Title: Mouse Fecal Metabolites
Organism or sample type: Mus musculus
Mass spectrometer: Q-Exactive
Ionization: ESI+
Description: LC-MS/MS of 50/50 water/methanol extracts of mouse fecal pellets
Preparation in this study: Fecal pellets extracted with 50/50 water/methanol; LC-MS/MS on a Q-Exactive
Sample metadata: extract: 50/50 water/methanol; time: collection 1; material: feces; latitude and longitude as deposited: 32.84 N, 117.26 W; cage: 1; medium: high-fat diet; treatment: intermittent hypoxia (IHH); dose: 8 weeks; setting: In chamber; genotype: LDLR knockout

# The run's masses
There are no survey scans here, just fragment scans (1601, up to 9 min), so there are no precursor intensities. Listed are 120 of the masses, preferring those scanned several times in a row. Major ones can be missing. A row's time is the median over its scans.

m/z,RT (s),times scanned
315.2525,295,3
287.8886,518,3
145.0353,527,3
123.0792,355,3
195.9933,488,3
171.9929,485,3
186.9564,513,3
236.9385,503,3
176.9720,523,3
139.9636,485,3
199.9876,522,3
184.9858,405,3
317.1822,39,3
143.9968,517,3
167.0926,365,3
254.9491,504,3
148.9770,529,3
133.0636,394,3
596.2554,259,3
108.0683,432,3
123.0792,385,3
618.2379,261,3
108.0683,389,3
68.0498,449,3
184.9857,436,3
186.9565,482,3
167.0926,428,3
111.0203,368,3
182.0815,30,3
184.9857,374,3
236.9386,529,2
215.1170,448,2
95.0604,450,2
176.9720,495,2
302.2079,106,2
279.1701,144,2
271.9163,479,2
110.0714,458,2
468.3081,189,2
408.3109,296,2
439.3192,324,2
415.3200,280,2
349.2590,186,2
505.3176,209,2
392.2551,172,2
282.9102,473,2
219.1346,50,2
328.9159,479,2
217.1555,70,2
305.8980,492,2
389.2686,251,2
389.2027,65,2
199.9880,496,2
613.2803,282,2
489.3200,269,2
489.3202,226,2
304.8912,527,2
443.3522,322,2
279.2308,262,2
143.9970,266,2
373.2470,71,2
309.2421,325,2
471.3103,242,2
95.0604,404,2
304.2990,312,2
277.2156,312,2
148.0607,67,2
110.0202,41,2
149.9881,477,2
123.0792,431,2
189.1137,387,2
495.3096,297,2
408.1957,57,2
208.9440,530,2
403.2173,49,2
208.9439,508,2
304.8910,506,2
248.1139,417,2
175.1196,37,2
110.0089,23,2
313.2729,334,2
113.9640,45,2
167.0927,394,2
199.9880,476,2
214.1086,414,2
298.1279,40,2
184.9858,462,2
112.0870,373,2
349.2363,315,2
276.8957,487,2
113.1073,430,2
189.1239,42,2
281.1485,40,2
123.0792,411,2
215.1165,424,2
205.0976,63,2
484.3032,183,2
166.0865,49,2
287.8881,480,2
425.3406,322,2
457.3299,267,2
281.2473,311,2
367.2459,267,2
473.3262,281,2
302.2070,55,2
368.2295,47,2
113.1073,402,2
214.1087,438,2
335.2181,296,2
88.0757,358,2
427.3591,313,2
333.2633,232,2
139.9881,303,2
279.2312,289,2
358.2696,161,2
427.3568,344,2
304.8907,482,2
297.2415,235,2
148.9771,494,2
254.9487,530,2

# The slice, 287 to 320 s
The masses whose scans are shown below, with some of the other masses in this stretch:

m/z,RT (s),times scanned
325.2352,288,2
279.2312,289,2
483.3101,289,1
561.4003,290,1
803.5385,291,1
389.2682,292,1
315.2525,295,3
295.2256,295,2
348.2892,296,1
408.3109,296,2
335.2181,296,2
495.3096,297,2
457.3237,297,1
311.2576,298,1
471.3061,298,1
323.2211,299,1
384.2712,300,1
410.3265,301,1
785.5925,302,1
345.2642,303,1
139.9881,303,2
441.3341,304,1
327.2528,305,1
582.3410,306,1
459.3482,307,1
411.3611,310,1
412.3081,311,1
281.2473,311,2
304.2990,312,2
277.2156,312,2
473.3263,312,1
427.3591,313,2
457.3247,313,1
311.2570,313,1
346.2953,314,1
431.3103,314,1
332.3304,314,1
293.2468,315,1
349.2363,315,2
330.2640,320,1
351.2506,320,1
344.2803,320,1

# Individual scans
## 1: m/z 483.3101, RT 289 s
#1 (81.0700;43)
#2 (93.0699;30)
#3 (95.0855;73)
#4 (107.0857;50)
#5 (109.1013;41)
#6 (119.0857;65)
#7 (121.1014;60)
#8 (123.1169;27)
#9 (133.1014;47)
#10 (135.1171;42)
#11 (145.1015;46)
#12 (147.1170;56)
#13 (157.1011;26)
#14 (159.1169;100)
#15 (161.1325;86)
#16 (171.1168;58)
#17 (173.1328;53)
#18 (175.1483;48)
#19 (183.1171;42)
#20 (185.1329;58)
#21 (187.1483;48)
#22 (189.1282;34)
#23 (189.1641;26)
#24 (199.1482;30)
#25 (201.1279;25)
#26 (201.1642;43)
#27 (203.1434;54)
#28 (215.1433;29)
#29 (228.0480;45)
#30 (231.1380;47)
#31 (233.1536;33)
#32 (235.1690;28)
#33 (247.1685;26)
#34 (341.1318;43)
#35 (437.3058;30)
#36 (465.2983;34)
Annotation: Mass differences fit H2O to 465.2983, CH2O2 to 437.3058. Fragments with one fitting formula: 173.1328 C13H17+, 159.1169 C12H15+, 147.1170 C11H15+, 145.1015 C11H13+, 135.1171 C10H15+, 133.1014 C10H13+, 123.1169 C9H15+, 121.1014 C9H13+, 119.0857 C9H11+, 109.1013 C8H13+, 107.0857 C8H11+, 95.0855 C7H11+, 93.0699 C7H9+, 81.0700 C6H9+. Formula candidates: C25H43N2O7+, score 0.13.

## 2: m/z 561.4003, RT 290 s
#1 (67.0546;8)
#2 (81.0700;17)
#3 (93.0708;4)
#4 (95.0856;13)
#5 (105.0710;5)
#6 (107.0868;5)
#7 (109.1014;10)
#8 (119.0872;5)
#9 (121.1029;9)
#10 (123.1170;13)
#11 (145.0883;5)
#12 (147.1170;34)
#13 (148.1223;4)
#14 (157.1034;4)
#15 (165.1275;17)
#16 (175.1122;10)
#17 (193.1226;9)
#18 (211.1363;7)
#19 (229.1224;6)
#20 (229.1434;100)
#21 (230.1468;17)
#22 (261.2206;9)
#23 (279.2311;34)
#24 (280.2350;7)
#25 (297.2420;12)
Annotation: Ion C30H57O9+, likely [M+H]+ of C30H56O9; structure open.
Annotated peaks: 67.0546 C5H7+ | 81.0700 C6H9+ | 93.0708 C7H9+ | 95.0856 C7H11+ | 105.0710 C8H9+ | 107.0868 C8H11+ | 109.1014 C8H13+ | 123.1170 C9H15+ | 147.1170 C11H15+ | 165.1275 C11H17O+ | 175.1122 C12H15O+ | 193.1226 C12H17O2+ | 229.1224 C15H17O2+ | 229.1434 C12H21O4+ | 261.2206 C18H29O+ | 279.2311 C18H31O2+ | 297.2420 C18H33O3+

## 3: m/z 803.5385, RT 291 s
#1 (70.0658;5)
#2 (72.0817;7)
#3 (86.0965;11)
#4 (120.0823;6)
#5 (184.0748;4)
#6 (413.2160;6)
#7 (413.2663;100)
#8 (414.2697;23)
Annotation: Fragments with one fitting formula: 86.0965 C5H12N+, 72.0817 C4H10N+.

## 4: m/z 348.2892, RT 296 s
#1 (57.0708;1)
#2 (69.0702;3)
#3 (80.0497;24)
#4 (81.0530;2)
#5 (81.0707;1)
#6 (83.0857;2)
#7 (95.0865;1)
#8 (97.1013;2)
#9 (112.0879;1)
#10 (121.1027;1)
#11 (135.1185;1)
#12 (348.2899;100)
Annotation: Composition C22H38NO2+; not identified further.
Annotated peaks: 57.0708 C4H9+ | 69.0702 C5H9+ | 80.0497 C5H6N+ | 81.0707 C6H9+ | 83.0857 C6H11+ | 95.0865 C7H11+ | 97.1013 C7H13+ | 121.1027 C9H13+ | 348.2899 precursor
Structure candidates for C22H38NO2 [M]+, most likely first: 17-pyridin-1-ium-1-ylheptadecanoic acid, O=C(O)CCCCCCCCCCCCCCCC[n+]1ccccc1: 0.11 | something else: 0.89

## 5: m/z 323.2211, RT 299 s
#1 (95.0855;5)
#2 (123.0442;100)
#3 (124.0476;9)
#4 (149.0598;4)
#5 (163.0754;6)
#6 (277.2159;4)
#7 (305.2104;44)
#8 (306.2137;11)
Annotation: Composition C19H31O4+; not identified further.
Annotated peaks: 95.0855 C7H11+ | 123.0442 C7H7O2+ | 149.0598 C9H9O2+ | 163.0754 C10H11O2+ | 277.2159 C18H29O2+ | 305.2104 C19H29O3+

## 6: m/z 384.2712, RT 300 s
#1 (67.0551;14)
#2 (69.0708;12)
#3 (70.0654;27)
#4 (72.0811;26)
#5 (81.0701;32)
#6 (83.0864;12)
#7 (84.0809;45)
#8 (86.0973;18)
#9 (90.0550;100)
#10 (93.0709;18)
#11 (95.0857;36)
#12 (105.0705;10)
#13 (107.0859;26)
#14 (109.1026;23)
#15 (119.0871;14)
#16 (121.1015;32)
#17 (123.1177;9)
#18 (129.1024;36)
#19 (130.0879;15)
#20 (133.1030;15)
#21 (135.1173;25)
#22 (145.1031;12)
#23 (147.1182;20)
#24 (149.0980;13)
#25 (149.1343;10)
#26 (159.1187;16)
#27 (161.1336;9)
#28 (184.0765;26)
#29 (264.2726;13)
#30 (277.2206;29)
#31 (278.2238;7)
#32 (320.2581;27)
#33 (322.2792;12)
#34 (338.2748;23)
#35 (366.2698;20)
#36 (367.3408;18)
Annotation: Ion C21H38NO5+, likely [M+H]+ of C21H37NO5; structure open.
Annotated peaks: 67.0551 C5H7+ | 69.0708 C5H9+ | 70.0654 C4H8N+ | 72.0811 C4H10N+ | 81.0701 C6H9+ | 83.0864 C6H11+ | 84.0809 C5H10N+ | 86.0973 C5H12N+ | 90.0550 C3H8NO2+ | 93.0709 C7H9+ | 95.0857 C7H11+ | 105.0705 C8H9+ | 107.0859 C8H11+ | 109.1026 C8H13+ | 119.0871 C9H11+ | 121.1015 C9H13+ | 123.1177 C9H15+ | 135.1173 C10H15+ | 147.1182 C11H15+ | 161.1336 C12H17+ | 184.0765 C12H10NO+ | 320.2581 C20H34NO2+

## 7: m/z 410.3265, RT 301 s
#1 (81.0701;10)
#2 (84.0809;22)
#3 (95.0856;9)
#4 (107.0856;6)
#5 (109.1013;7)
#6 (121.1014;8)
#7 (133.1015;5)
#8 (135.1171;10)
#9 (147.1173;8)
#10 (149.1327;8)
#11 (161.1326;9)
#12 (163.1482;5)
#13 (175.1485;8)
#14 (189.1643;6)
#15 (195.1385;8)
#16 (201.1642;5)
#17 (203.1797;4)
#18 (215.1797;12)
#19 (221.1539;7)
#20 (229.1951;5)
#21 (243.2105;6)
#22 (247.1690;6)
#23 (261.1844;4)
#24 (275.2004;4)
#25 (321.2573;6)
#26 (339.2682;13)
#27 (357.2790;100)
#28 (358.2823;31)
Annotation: Composition C24H44NO4+; not identified further.
Annotated peaks: 81.0701 C6H9+ | 95.0856 C7H11+ | 107.0856 C8H11+ | 109.1013 C8H13+ | 121.1014 C9H13+ | 133.1015 C10H13+ | 135.1171 C10H15+ | 147.1173 C11H15+ | 149.1327 C11H17+ | 161.1326 C12H17+ | 163.1482 C12H19+ | 175.1485 C13H19+ | 189.1643 C14H21+ | 195.1385 C12H19O2+ | 201.1642 C15H21+ | 203.1797 C15H23+ | 215.1797 C16H23+ | 221.1539 C14H21O2+ | 321.2573 C24H33+ | 339.2682 C24H35O+ | 357.2790 C24H37O2+

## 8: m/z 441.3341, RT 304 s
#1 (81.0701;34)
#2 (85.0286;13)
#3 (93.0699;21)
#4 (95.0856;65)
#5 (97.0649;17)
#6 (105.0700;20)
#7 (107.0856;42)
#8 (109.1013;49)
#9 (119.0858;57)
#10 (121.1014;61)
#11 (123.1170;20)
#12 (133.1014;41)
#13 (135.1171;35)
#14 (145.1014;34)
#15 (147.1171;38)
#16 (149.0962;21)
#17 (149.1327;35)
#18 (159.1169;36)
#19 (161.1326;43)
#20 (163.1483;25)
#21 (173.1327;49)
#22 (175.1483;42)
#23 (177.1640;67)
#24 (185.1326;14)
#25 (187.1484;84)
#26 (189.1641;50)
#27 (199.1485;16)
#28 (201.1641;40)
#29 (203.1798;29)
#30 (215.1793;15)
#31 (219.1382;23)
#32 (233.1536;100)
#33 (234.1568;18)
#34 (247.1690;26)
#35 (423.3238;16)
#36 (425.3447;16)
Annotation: Level 3: related to the [M+H-2H2O]+ ion of Obeticholic acid, CCC1C(O)C2C3CCC(C(C)CCC(=O)O)C3(C)CCC2C2(C)CCC(O)CC12, with +C3H4O (+56.0262 Da). That gives C29H45O3+. The formula is firmer than the structure.
Annotated peaks: 81.0701 C6H9+ | 93.0699 C7H9+ | 95.0856 C7H11+ | 105.0700 C8H9+ | 107.0856 C8H11+ | 109.1013 C8H13+ | 119.0858 C9H11+ | 121.1014 C9H13+ | 123.1170 C9H15+ | 133.1014 C10H13+ | 135.1171 C10H15+ | 145.1014 C11H13+ | 147.1171 C11H15+ | 149.0962 C10H13O+ | 149.1327 C11H17+ | 159.1169 C12H15+ | 161.1326 C12H17+ | 163.1483 C12H19+ | 173.1327 C13H17+ | 175.1483 C13H19+ | 177.1640 C13H21+ | 185.1326 C14H17+ | 187.1484 C14H19+ | 189.1641 C14H21+ | 201.1641 C15H21+ | 203.1798 C15H23+ | 219.1382 C14H19O2+ | 233.1536 C15H21O2+ | 247.1690 C16H23O2+

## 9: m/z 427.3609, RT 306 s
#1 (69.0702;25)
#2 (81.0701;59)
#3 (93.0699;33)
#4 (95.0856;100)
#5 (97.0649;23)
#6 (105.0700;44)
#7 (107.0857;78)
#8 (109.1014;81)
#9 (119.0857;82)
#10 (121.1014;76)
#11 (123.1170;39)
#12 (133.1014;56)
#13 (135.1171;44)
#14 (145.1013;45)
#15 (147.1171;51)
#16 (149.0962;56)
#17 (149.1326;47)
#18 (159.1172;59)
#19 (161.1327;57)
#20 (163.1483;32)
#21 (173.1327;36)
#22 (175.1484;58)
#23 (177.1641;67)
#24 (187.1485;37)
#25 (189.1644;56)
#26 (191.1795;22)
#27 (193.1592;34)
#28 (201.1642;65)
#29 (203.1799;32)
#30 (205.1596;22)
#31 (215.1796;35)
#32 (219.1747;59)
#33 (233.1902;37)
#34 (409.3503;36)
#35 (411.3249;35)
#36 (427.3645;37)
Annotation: Composition C29H47O2+; not identified further.
Annotated peaks: 69.0702 C5H9+ | 81.0701 C6H9+ | 93.0699 C7H9+ | 95.0856 C7H11+ | 97.0649 C6H9O+ | 105.0700 C8H9+ | 107.0857 C8H11+ | 109.1014 C8H13+ | 119.0857 C9H11+ | 121.1014 C9H13+ | 123.1170 C9H15+ | 133.1014 C10H13+ | 135.1171 C10H15+ | 145.1013 C11H13+ | 147.1171 C11H15+ | 149.0962 C10H13O+ | 149.1326 C11H17+ | 159.1172 C12H15+ | 161.1327 C12H17+ | 163.1483 C12H19+ | 173.1327 C13H17+ | 175.1484 C13H19+ | 177.1641 C13H21+ | 187.1485 C14H19+ | 189.1644 C14H21+ | 191.1795 C14H23+ | 193.1592 C13H21O+ | 201.1642 C15H21+ | 203.1799 C15H23+ | 205.1596 C14H21O+ | 215.1796 C16H23+ | 219.1747 C15H23O+ | 233.1902 C16H25O+ | 409.3503 C29H45O+ | 411.3249 C28H43O2+

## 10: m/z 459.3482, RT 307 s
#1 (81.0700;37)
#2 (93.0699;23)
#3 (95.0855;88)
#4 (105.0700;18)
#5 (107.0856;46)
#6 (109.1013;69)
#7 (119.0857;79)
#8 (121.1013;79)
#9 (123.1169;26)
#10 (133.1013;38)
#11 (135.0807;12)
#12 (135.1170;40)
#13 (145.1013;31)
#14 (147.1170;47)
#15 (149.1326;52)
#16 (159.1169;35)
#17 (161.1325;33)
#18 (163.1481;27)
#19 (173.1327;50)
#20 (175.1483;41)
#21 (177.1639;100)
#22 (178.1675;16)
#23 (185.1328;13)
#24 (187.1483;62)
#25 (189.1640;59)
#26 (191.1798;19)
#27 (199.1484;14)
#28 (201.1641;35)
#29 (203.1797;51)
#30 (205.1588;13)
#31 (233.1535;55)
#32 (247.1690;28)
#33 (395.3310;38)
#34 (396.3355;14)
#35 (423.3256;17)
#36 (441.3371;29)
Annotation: Ion C29H47O4+, likely [M+H]+ of C29H46O4; structure open. Class: Prenol lipids.
Annotated peaks: 81.0700 C6H9+ | 93.0699 C7H9+ | 95.0855 C7H11+ | 105.0700 C8H9+ | 107.0856 C8H11+ | 109.1013 C8H13+ | 119.0857 C9H11+ | 121.1013 C9H13+ | 123.1169 C9H15+ | 133.1013 C10H13+ | 135.0807 C9H11O+ | 135.1170 C10H15+ | 145.1013 C11H13+ | 147.1170 C11H15+ | 149.1326 C11H17+ | 159.1169 C12H15+ | 161.1325 C12H17+ | 163.1481 C12H19+ | 173.1327 C13H17+ | 175.1483 C13H19+ | 177.1639 C13H21+ | 185.1328 C14H17+ | 187.1483 C14H19+ | 189.1640 C14H21+ | 191.1798 C14H23+ | 199.1484 C15H19+ | 201.1641 C15H21+ | 203.1797 C15H23+ | 205.1588 C14H21O+ | 233.1535 C15H21O2+ | 247.1690 C16H23O2+ | 395.3310 C28H43O+ | 423.3256 C29H43O2+ | 441.3371 C29H45O3+

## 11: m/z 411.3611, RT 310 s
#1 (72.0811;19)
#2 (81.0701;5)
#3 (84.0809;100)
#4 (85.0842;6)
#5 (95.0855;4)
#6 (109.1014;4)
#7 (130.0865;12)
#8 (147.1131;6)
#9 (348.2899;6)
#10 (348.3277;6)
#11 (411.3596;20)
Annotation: Level 3: C24H46N2O3 | [M+H]+ | FA 18:1 amide of lysine or isomer.
Annotated peaks: 81.0701 C6H9+ | 84.0809 C5H10N+ | 95.0855 C7H11+ | 109.1014 C8H13+ | 130.0865 C6H12NO2+ | 147.1131 C6H15N2O2+ | 348.3277 C23H42NO+ | 411.3596 precursor

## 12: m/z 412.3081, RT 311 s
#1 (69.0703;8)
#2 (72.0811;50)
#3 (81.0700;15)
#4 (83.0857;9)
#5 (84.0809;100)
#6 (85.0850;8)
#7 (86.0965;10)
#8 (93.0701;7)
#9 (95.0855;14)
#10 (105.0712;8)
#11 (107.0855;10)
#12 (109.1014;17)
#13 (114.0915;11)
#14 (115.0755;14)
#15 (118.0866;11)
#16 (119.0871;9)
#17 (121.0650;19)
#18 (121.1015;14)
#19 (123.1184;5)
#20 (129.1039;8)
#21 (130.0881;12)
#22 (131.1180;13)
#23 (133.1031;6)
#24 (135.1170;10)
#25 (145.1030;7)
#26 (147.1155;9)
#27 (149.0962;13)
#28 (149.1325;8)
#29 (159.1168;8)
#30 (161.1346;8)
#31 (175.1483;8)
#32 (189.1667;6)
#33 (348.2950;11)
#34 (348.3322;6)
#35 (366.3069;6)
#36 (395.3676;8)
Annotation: Mass differences fit CH2O2 + H2O to 348.2950. Fragments with one fitting formula: 149.1325 C11H17+, 135.1170 C10H15+, 123.1184 C9H15+, 121.1015 C9H13+, 118.0866 C5H12NO2+, 109.1014 C8H13+, 107.0855 C8H11+, 95.0855 C7H11+, 93.0701 C7H9+, 86.0965 C5H12N+, 84.0809 C5H10N+, 83.0857 C6H11+, 81.0700 C6H9+, 72.0811 C4H10N+, 69.0703 C5H9+. Often a marker: 84.0809 (lysine or pipecolate immonium); isomers are possible. Formula candidates: C23H42NO5+, score 0.10.

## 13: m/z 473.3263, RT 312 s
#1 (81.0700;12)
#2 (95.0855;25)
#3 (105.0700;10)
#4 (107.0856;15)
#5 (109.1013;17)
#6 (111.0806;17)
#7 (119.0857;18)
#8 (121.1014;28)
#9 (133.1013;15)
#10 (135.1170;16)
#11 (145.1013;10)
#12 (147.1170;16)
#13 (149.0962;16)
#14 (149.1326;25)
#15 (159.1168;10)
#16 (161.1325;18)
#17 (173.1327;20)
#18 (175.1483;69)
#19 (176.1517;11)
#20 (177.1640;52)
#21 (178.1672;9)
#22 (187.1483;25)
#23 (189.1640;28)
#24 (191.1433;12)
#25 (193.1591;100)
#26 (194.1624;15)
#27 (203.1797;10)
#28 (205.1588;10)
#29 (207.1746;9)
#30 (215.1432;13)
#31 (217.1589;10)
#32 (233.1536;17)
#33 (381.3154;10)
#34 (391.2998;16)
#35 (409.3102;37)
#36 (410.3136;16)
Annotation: Level 3: related to the [M+H]+ ion of a known compound, C=C(C)C1CCC2(C(=O)O)CCC3(C)C(CCC4C5(C)CCC(=O)C(C)(C)C5C(O)CC43C)C12, with +O -CH2 (+1.9793 Da). So [M+H]+ of C29H44O5. Treat the relationship as a lead only.
Annotated peaks: 81.0700 C6H9+ | 95.0855 C7H11+ | 105.0700 C8H9+ | 107.0856 C8H11+ | 109.1013 C8H13+ | 111.0806 C7H11O+ | 119.0857 C9H11+ | 121.1014 C9H13+ | 133.1013 C10H13+ | 135.1170 C10H15+ | 145.1013 C11H13+ | 147.1170 C11H15+ | 149.0962 C10H13O+ | 149.1326 C11H17+ | 159.1168 C12H15+ | 161.1325 C12H17+ | 173.1327 C13H17+ | 175.1483 C13H19+ | 177.1640 C13H21+ | 187.1483 C14H19+ | 189.1640 C14H21+ | 191.1433 C13H19O+ | 193.1591 C13H21O+ | 203.1797 C15H23+ | 205.1588 C14H21O+ | 215.1432 C15H19O+ | 217.1589 C15H21O+ | 233.1536 C15H21O2+ | 391.2998 C28H39O+ | 409.3102 C28H41O2+

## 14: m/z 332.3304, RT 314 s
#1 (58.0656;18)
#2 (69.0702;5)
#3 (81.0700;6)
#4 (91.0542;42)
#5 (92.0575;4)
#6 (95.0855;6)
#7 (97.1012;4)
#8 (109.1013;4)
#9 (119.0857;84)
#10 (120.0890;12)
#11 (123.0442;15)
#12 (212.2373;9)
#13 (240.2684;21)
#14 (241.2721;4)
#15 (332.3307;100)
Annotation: Composition C23H42N+; not identified further.
Annotated peaks: 58.0656 C3H8N+ | 69.0702 C5H9+ | 81.0700 C6H9+ | 91.0542 C7H7+ | 95.0855 C7H11+ | 97.1012 C7H13+ | 109.1013 C8H13+ | 119.0857 C9H11+ | 212.2373 C14H30N+ | 240.2684 C16H34N+ | 332.3307 precursor

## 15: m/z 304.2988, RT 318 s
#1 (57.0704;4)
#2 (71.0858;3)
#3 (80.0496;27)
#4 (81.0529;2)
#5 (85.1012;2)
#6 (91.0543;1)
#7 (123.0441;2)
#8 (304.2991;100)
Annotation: [M]+ of C21H38N; a weak lead is Benzododecinium, CCCCCCCCCCCC[N+](C)(C)Cc1ccccc1 or something close to it.
Annotated peaks: 57.0704 C4H9+ | 71.0858 C5H11+ | 80.0496 C5H6N+ | 85.1012 C6H13+ | 91.0543 C7H7+ | 304.2991 precursor

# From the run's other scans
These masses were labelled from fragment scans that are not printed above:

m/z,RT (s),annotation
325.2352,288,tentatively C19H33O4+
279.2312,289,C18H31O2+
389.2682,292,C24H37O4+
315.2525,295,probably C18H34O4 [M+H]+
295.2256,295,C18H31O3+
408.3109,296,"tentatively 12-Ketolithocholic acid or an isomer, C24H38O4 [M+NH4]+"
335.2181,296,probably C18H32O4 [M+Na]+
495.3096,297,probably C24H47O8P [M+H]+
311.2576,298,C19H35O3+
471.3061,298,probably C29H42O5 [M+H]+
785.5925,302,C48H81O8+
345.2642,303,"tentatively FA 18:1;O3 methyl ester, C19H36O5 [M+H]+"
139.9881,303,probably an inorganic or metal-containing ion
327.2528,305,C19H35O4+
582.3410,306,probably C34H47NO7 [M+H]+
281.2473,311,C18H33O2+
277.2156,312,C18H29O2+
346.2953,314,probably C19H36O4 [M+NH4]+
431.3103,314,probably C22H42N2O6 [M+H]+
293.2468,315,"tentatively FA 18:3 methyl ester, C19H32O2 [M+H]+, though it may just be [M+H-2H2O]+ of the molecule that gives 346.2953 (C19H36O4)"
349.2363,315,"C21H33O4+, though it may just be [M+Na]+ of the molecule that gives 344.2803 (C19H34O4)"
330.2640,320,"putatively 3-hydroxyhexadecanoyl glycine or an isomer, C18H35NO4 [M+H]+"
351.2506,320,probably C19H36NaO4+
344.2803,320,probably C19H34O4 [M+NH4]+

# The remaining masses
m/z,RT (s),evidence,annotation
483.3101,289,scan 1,unknown
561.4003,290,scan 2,probably C30H56O9 [M+H]+
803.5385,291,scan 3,unknown
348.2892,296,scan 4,C22H38NO2+
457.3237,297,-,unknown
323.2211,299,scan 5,C19H31O4+
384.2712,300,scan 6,probably C21H37NO5 [M+H]+
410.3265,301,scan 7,C24H44NO4+
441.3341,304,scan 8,C29H45O3+
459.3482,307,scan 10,probably C29H46O4 [M+H]+
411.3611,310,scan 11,"tentatively FA 18:1 amide of lysine or an isomer, C24H46N2O3 [M+H]+"
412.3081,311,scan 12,unknown
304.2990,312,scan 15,"tentatively Benzododecinium or an isomer, C21H38N [M]+, usually a lab contaminant"
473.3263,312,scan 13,probably C29H44O5 [M+H]+
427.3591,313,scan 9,C29H47O2+
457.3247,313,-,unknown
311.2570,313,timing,probably [M+H-H2O]+ of the molecule that gives 346.2953 (C19H36O4)
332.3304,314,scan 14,C23H42N+

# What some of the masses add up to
- At 314 s, 2 masses probably come from one molecule, C19H36O4: 346.2953 [M+NH4]+ and 311.2570 [M+H-H2O]+.